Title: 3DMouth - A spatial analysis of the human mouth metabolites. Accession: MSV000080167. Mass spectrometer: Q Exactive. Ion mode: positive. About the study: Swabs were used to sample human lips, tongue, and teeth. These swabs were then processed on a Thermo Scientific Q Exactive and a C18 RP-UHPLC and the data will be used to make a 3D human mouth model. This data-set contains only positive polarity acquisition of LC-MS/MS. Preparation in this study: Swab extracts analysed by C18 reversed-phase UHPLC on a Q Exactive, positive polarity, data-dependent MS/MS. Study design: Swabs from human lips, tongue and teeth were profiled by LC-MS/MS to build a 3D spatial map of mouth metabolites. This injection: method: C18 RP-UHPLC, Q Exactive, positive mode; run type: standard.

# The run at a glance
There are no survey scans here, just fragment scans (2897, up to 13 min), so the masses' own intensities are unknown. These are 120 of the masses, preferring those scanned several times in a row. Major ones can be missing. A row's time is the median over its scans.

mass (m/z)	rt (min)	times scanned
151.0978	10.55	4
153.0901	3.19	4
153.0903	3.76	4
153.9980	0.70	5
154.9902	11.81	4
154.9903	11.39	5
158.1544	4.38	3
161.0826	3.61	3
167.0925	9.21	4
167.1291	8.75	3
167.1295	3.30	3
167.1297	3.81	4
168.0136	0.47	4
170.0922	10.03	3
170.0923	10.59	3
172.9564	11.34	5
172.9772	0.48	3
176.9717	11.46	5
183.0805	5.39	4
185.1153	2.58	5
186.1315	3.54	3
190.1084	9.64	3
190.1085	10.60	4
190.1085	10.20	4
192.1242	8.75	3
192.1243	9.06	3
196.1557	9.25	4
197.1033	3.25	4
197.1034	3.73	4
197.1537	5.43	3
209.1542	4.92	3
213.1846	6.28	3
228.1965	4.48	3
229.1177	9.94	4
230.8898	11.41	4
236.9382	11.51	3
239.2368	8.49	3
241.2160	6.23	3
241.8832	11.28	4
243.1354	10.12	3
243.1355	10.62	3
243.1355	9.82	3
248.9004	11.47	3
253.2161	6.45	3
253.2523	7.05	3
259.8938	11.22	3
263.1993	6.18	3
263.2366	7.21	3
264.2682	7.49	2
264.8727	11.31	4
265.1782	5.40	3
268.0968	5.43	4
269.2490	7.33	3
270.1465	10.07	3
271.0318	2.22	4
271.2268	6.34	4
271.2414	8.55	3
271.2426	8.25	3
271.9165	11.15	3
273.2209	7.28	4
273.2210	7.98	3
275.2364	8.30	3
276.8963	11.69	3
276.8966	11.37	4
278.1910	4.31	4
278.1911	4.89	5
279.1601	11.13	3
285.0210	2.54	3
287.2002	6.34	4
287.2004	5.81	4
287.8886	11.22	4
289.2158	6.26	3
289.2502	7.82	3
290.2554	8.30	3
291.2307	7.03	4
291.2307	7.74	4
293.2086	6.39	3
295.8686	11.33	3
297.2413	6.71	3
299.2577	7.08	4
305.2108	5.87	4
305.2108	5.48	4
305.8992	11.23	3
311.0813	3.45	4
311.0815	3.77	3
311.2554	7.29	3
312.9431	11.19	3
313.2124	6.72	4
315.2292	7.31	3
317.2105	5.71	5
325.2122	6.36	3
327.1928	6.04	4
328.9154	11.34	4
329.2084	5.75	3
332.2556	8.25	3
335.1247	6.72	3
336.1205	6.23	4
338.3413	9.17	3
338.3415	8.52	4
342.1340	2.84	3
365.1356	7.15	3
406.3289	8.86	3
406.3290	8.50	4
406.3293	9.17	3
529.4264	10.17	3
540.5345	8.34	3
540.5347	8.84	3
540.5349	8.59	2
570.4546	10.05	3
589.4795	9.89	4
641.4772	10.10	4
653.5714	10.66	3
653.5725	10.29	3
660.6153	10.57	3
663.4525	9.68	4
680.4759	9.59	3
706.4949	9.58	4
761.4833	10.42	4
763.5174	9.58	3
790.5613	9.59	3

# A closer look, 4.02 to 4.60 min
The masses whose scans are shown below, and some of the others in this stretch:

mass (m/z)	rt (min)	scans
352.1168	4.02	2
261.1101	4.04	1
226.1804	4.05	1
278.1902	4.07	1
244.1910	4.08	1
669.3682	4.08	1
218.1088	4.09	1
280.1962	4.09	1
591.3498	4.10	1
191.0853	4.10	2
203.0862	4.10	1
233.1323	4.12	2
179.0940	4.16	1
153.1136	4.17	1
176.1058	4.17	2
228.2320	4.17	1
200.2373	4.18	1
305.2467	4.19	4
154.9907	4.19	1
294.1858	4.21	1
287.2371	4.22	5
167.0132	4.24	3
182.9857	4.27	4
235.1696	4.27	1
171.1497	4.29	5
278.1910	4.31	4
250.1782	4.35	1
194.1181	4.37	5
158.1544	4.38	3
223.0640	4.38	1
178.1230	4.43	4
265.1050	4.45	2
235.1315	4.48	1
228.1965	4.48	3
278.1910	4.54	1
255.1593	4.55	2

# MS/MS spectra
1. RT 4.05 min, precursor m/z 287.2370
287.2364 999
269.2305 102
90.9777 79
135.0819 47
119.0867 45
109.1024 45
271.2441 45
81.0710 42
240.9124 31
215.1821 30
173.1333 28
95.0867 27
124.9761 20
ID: Ion formula C20H31O+; adduct and structure open.

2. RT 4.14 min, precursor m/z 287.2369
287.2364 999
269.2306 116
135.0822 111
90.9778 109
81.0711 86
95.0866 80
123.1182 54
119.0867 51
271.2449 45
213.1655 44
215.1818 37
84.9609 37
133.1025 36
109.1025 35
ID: Ion formula C20H31O+; adduct and structure open.

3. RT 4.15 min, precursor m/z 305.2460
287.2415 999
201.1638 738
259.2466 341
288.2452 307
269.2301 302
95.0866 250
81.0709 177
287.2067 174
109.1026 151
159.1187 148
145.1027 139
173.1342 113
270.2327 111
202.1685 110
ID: Low-mass fragments fit 81.0709 C6H9+.

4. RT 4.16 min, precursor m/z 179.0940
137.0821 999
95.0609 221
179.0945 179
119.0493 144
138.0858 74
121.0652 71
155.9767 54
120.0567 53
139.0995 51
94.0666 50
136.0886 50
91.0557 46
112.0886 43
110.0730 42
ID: Low-mass fragments fit 121.0652 C8H9O+, 95.0609 C5H7N2+.

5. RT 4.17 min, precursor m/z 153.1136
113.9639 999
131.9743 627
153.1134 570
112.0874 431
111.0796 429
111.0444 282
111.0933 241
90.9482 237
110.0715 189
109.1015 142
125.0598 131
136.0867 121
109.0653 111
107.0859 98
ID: Best ion formula, uncertain: C7H13N4+. The call may need more than this one scan. Some main peaks are unassigned, so the spectrum may be mixed.

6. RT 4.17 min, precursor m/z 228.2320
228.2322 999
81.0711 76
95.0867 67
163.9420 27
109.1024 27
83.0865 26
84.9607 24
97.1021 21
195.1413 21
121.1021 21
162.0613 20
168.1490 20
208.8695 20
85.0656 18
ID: Ion formula C14H30NO+; adduct and structure open. Estimated probability 1.00.
Fragment ions:
m/z 81.0711 C6H9+
m/z 83.0865 C6H11+ loss of C8H19NO
m/z 85.0656 C5H9O+ loss of C9H21N
m/z 95.0867 C7H11+
m/z 97.1021 C7H13+ loss of C7H17NO
m/z 109.1024 C8H13+
m/z 121.1021 C9H13+
m/z 228.2322 C14H30NO+ precursor

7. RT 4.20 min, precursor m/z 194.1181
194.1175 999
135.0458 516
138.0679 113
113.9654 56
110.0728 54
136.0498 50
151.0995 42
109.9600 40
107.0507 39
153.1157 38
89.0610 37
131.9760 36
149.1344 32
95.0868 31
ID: Ion formula C11H16NO2+; adduct and structure open. A better scan would help confirm this.

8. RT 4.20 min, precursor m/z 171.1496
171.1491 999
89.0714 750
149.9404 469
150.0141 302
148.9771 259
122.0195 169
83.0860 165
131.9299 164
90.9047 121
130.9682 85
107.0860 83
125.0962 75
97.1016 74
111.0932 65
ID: Ion C9H19N2O+, likely [M+H]+ of C9H18N2O; structure open.

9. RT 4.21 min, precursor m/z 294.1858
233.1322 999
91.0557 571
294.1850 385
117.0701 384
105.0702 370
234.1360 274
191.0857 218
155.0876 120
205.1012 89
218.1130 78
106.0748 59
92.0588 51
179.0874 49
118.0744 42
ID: Low-mass fragments fit 117.0701 C9H9+, 105.0702 C8H9+.

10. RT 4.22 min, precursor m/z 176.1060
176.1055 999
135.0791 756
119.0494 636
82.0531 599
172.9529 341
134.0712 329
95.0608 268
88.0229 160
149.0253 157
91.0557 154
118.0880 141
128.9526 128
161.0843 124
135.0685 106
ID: Low-mass fragments fit 134.0712 C7H8N3+.

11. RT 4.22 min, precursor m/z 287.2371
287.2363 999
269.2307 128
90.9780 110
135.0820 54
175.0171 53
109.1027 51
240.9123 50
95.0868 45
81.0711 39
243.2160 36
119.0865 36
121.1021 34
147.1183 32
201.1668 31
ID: Low-mass fragments fit 121.1021 C9H13+, 119.0865 C9H11+.

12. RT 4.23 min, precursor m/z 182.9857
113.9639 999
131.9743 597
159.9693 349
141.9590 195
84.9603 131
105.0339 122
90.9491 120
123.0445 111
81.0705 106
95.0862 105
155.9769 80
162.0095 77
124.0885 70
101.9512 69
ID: Reads as inorganic or metal-containing ion. Estimated probability 0.80.

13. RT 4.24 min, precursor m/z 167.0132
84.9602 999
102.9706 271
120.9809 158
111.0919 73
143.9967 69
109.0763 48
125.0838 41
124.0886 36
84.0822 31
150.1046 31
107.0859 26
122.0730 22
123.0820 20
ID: Reads as inorganic or metal-containing ion. Estimated probability 0.80.

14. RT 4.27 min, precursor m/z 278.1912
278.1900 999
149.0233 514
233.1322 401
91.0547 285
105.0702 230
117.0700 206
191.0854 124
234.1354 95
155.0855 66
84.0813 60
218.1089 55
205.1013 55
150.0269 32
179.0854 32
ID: Ion formula C20H24N+; adduct and structure open. Estimated probability 1.00. Class: Dibenzocycloheptenes.
Fragment ions:
m/z 84.0813 C5H10N+ loss of C15H14
m/z 91.0547 C7H7+ loss of C13H17N
m/z 105.0702 C8H9+ loss of C12H15N
m/z 117.0700 C9H9+ loss of C11H15N
m/z 155.0855 C12H11+ loss of C8H13N
m/z 179.0854 C14H11+ loss of C6H13N
m/z 191.0854 C15H11+ loss of C5H13N
m/z 205.1013 C16H13+ loss of C4H11N
m/z 218.1089 C17H14+•
m/z 278.1900 C20H24N+ precursor

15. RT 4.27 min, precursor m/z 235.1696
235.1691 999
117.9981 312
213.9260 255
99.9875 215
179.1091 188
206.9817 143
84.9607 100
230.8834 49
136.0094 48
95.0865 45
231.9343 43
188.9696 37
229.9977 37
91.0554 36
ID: Low-mass fragments fit 95.0865 C7H11+.

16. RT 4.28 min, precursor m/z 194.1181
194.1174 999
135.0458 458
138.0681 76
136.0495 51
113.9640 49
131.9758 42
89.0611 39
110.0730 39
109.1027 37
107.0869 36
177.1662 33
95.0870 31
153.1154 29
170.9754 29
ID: Ion formula C11H16NO2+; adduct and structure open. A better scan would help confirm this.

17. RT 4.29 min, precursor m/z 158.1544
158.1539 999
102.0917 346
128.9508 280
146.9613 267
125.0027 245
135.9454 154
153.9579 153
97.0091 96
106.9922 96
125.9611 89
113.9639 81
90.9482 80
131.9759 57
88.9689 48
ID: Best ion formula, uncertain: C9H20NO+.

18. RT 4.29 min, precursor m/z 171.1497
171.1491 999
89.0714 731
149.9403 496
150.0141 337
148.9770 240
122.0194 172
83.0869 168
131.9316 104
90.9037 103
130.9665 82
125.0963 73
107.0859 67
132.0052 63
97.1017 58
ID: Ion C9H19N2O+, likely [M+H]+ of C9H18N2O; structure open.

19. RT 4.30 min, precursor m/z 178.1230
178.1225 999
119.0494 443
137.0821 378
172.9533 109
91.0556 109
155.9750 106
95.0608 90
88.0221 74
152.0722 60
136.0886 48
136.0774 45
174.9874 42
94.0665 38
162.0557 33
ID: Ion formula C11H16NO+; adduct and structure open. A better scan would help confirm this.

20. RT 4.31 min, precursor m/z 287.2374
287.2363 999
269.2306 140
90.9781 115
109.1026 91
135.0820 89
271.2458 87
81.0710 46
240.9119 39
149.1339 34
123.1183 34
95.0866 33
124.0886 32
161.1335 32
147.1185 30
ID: Ion formula C20H31O+; adduct and structure open.

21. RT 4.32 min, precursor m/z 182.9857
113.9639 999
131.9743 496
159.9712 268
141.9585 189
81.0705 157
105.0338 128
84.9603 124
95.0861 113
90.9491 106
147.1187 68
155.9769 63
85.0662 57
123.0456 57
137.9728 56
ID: Reads as inorganic or metal-containing ion. Estimated probability 0.80.

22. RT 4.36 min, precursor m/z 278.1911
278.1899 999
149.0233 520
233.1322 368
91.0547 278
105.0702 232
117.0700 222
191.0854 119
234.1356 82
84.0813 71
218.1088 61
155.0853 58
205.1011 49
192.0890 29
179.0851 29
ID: Ion formula C20H24N+; adduct and structure open.

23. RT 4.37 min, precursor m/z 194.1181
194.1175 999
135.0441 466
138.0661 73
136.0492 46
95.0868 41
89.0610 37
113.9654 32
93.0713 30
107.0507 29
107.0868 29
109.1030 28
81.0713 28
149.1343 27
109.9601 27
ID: Ion formula C11H16NO2+; adduct and structure open. A better scan would help confirm this. Estimated probability 0.98.
Fragment ions:
m/z 95.0868 C7H11+ loss of C4H5NO2
m/z 107.0868 C8H11+ loss of C3H5NO2
m/z 135.0441 C8H7O2+ loss of C3H9N
m/z 194.1175 C11H16NO2+ precursor

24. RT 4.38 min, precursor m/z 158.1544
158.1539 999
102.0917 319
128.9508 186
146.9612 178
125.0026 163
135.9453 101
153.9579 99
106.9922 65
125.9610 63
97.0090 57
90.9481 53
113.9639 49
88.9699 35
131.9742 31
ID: Best ion formula, uncertain: C9H20NO+.

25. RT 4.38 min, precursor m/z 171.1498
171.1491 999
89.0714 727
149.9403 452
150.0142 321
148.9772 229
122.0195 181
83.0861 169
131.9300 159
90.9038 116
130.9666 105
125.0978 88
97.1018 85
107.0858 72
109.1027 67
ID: Ion C9H19N2O+, likely [M+H]+ of C9H18N2O; structure open.

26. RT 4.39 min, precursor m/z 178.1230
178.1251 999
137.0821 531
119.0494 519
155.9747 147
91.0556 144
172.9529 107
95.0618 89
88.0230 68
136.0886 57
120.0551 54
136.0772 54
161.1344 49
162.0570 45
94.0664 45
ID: Losses from the precursor: C3H6 to 136.0772, C3H9N to 119.0494.

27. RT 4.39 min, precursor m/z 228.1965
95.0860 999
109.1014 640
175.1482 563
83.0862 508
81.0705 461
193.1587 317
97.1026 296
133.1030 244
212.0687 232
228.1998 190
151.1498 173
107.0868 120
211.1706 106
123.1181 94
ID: Ion formula C13H26NO2+; adduct and structure open. Estimated probability 1.00. Class: Fatty Acyls.
Fragment ions:
m/z 81.0705 C6H9+ loss of C7H17NO2
m/z 83.0862 C6H11+ loss of C7H15NO2
m/z 95.0860 C7H11+ loss of C6H15NO2
m/z 107.0868 C8H11+
m/z 109.1014 C8H13+ loss of C5H13NO2
m/z 123.1181 C9H15+ loss of C4H11NO2
m/z 175.1482 C13H19+ loss of 2 H2O + NH3
m/z 193.1587 C13H21O+ loss of H2O + NH3
m/z 211.1706 C13H23O2+ loss of NH3

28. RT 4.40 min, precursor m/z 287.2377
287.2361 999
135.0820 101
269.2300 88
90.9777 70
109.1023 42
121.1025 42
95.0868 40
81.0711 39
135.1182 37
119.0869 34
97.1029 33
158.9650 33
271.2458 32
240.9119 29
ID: Low-mass fragments fit 109.1023 C8H13+.

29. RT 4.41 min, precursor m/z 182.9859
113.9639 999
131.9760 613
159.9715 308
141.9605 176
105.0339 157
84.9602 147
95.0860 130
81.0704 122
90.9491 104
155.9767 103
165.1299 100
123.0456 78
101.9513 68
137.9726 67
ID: Reads as inorganic or metal-containing ion. Estimated probability 0.80.

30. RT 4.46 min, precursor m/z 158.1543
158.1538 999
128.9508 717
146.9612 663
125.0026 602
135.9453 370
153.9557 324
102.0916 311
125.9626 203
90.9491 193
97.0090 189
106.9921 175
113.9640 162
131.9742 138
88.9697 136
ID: Best ion formula, uncertain: C9H20NO+. Some main peaks are unassigned, so the spectrum may be mixed.

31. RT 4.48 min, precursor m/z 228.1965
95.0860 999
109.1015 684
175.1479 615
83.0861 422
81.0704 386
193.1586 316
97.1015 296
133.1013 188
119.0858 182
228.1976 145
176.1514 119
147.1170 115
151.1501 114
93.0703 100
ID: Ion formula C13H26NO2+; adduct and structure open. Estimated probability 1.00.
Fragment ions:
m/z 81.0704 C6H9+ loss of C7H17NO2
m/z 83.0861 C6H11+ loss of C7H15NO2
m/z 93.0703 C7H9+
m/z 95.0860 C7H11+ loss of C6H15NO2
m/z 97.1015 C7H13+ loss of C6H13NO2
m/z 109.1015 C8H13+ loss of C5H13NO2
m/z 119.0858 C9H11+
m/z 133.1013 C10H13+
m/z 147.1170 C11H15+
m/z 175.1479 C13H19+ loss of 2 H2O + NH3
m/z 193.1586 C13H21O+ loss of H2O + NH3
m/z 228.1976 C13H26NO2+ precursor

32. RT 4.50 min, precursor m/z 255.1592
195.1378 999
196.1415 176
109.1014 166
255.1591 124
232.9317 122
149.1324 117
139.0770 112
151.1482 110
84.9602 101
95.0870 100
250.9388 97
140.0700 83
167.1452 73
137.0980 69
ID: Ion C14H23O4+, likely [M+H]+ of C14H22O4; structure open. A better scan would help confirm this. Estimated probability 0.85.
Fragment ions:
m/z 109.1014 C8H13+ loss of C6H10O4
m/z 149.1324 C11H17+ loss of C3H6O4
m/z 151.1482 C11H19+ loss of C3H4O4
m/z 195.1378 C12H19O2+ loss of C2H4O2
m/z 255.1591 C14H23O4+ precursor

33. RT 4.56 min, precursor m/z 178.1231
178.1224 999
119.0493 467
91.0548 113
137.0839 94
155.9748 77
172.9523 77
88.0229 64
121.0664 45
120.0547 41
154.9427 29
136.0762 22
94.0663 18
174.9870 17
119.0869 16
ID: Ion formula C11H16NO+; adduct and structure open. Estimated probability 1.00.
Ranked candidates for C11H16NO [M]+:
trimethyl(phenacyl)azanium, C[N+](C)(C)CC(=O)c1ccccc1: 15%
[(E)-2-(4-hydroxyphenyl)ethenyl]-trimethylazanium, C[N+](C)(C)C=Cc1ccc(O)cc1: 5%
trimethyl-(4-methylbenzoyl)azanium, Cc1ccc(C(=O)[N+](C)(C)C)cc1: 3%
something else: 77%
Fragment ions:
m/z 91.0548 C7H7+ loss of C4H9NO
m/z 119.0493 C8H7O+ loss of C3H9N
m/z 136.0762 C8H10NO+ loss of C3H6
m/z 137.0839 C8H11NO+•
m/z 178.1224 C11H16NO+ precursor

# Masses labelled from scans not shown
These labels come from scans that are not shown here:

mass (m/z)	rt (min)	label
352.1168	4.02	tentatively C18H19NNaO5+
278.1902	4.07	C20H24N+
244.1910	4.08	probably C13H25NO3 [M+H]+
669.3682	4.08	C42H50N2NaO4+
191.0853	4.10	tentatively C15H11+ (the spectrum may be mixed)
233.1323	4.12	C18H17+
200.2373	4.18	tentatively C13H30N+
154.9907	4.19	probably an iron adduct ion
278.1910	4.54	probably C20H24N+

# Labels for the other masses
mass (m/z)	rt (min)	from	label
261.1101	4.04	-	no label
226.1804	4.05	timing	probably [M+H-H2O]+ of the molecule that gives 244.1910 (C13H25NO3)
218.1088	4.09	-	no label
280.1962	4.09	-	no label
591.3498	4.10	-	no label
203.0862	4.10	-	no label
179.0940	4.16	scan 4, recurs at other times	no label (perhaps background, or a peak's tail)
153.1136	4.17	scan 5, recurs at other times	tentatively C7H13N4+ (the spectrum may be mixed) (perhaps background, or a peak's tail)
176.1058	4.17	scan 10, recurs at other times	no label (perhaps background, or a peak's tail)
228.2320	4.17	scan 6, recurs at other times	C14H30NO+ (perhaps background, or a peak's tail)
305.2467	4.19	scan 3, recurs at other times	no label (perhaps background, or a peak's tail)
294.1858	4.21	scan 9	no label
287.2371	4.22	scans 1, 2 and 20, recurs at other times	probably C20H31O+ (perhaps background, or a peak's tail)
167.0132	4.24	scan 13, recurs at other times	probably an inorganic or metal-containing ion (perhaps background, or a peak's tail)
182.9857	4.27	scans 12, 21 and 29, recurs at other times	probably an inorganic or metal-containing ion (perhaps background, or a peak's tail)
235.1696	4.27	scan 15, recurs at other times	no label (perhaps background, or a peak's tail)
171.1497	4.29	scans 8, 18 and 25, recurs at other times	probably C9H18N2O [M+H]+ (perhaps background, or a peak's tail)
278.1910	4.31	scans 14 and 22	C20H24N+
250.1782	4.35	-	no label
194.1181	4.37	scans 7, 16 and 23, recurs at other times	probably C11H16NO2+ (perhaps background, or a peak's tail)
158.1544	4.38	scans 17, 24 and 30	tentatively C9H20NO+
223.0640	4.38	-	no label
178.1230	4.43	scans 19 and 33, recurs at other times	probably C11H16NO+ (perhaps background, or a peak's tail)
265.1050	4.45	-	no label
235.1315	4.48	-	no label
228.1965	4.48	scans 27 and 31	C13H26NO2+
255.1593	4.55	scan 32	probably C14H22O4 [M+H]+

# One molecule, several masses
- At 4.08 min, 2 masses probably come from one molecule, C13H25NO3: 244.1910 [M+H]+ and 226.1804 [M+H-H2O]+.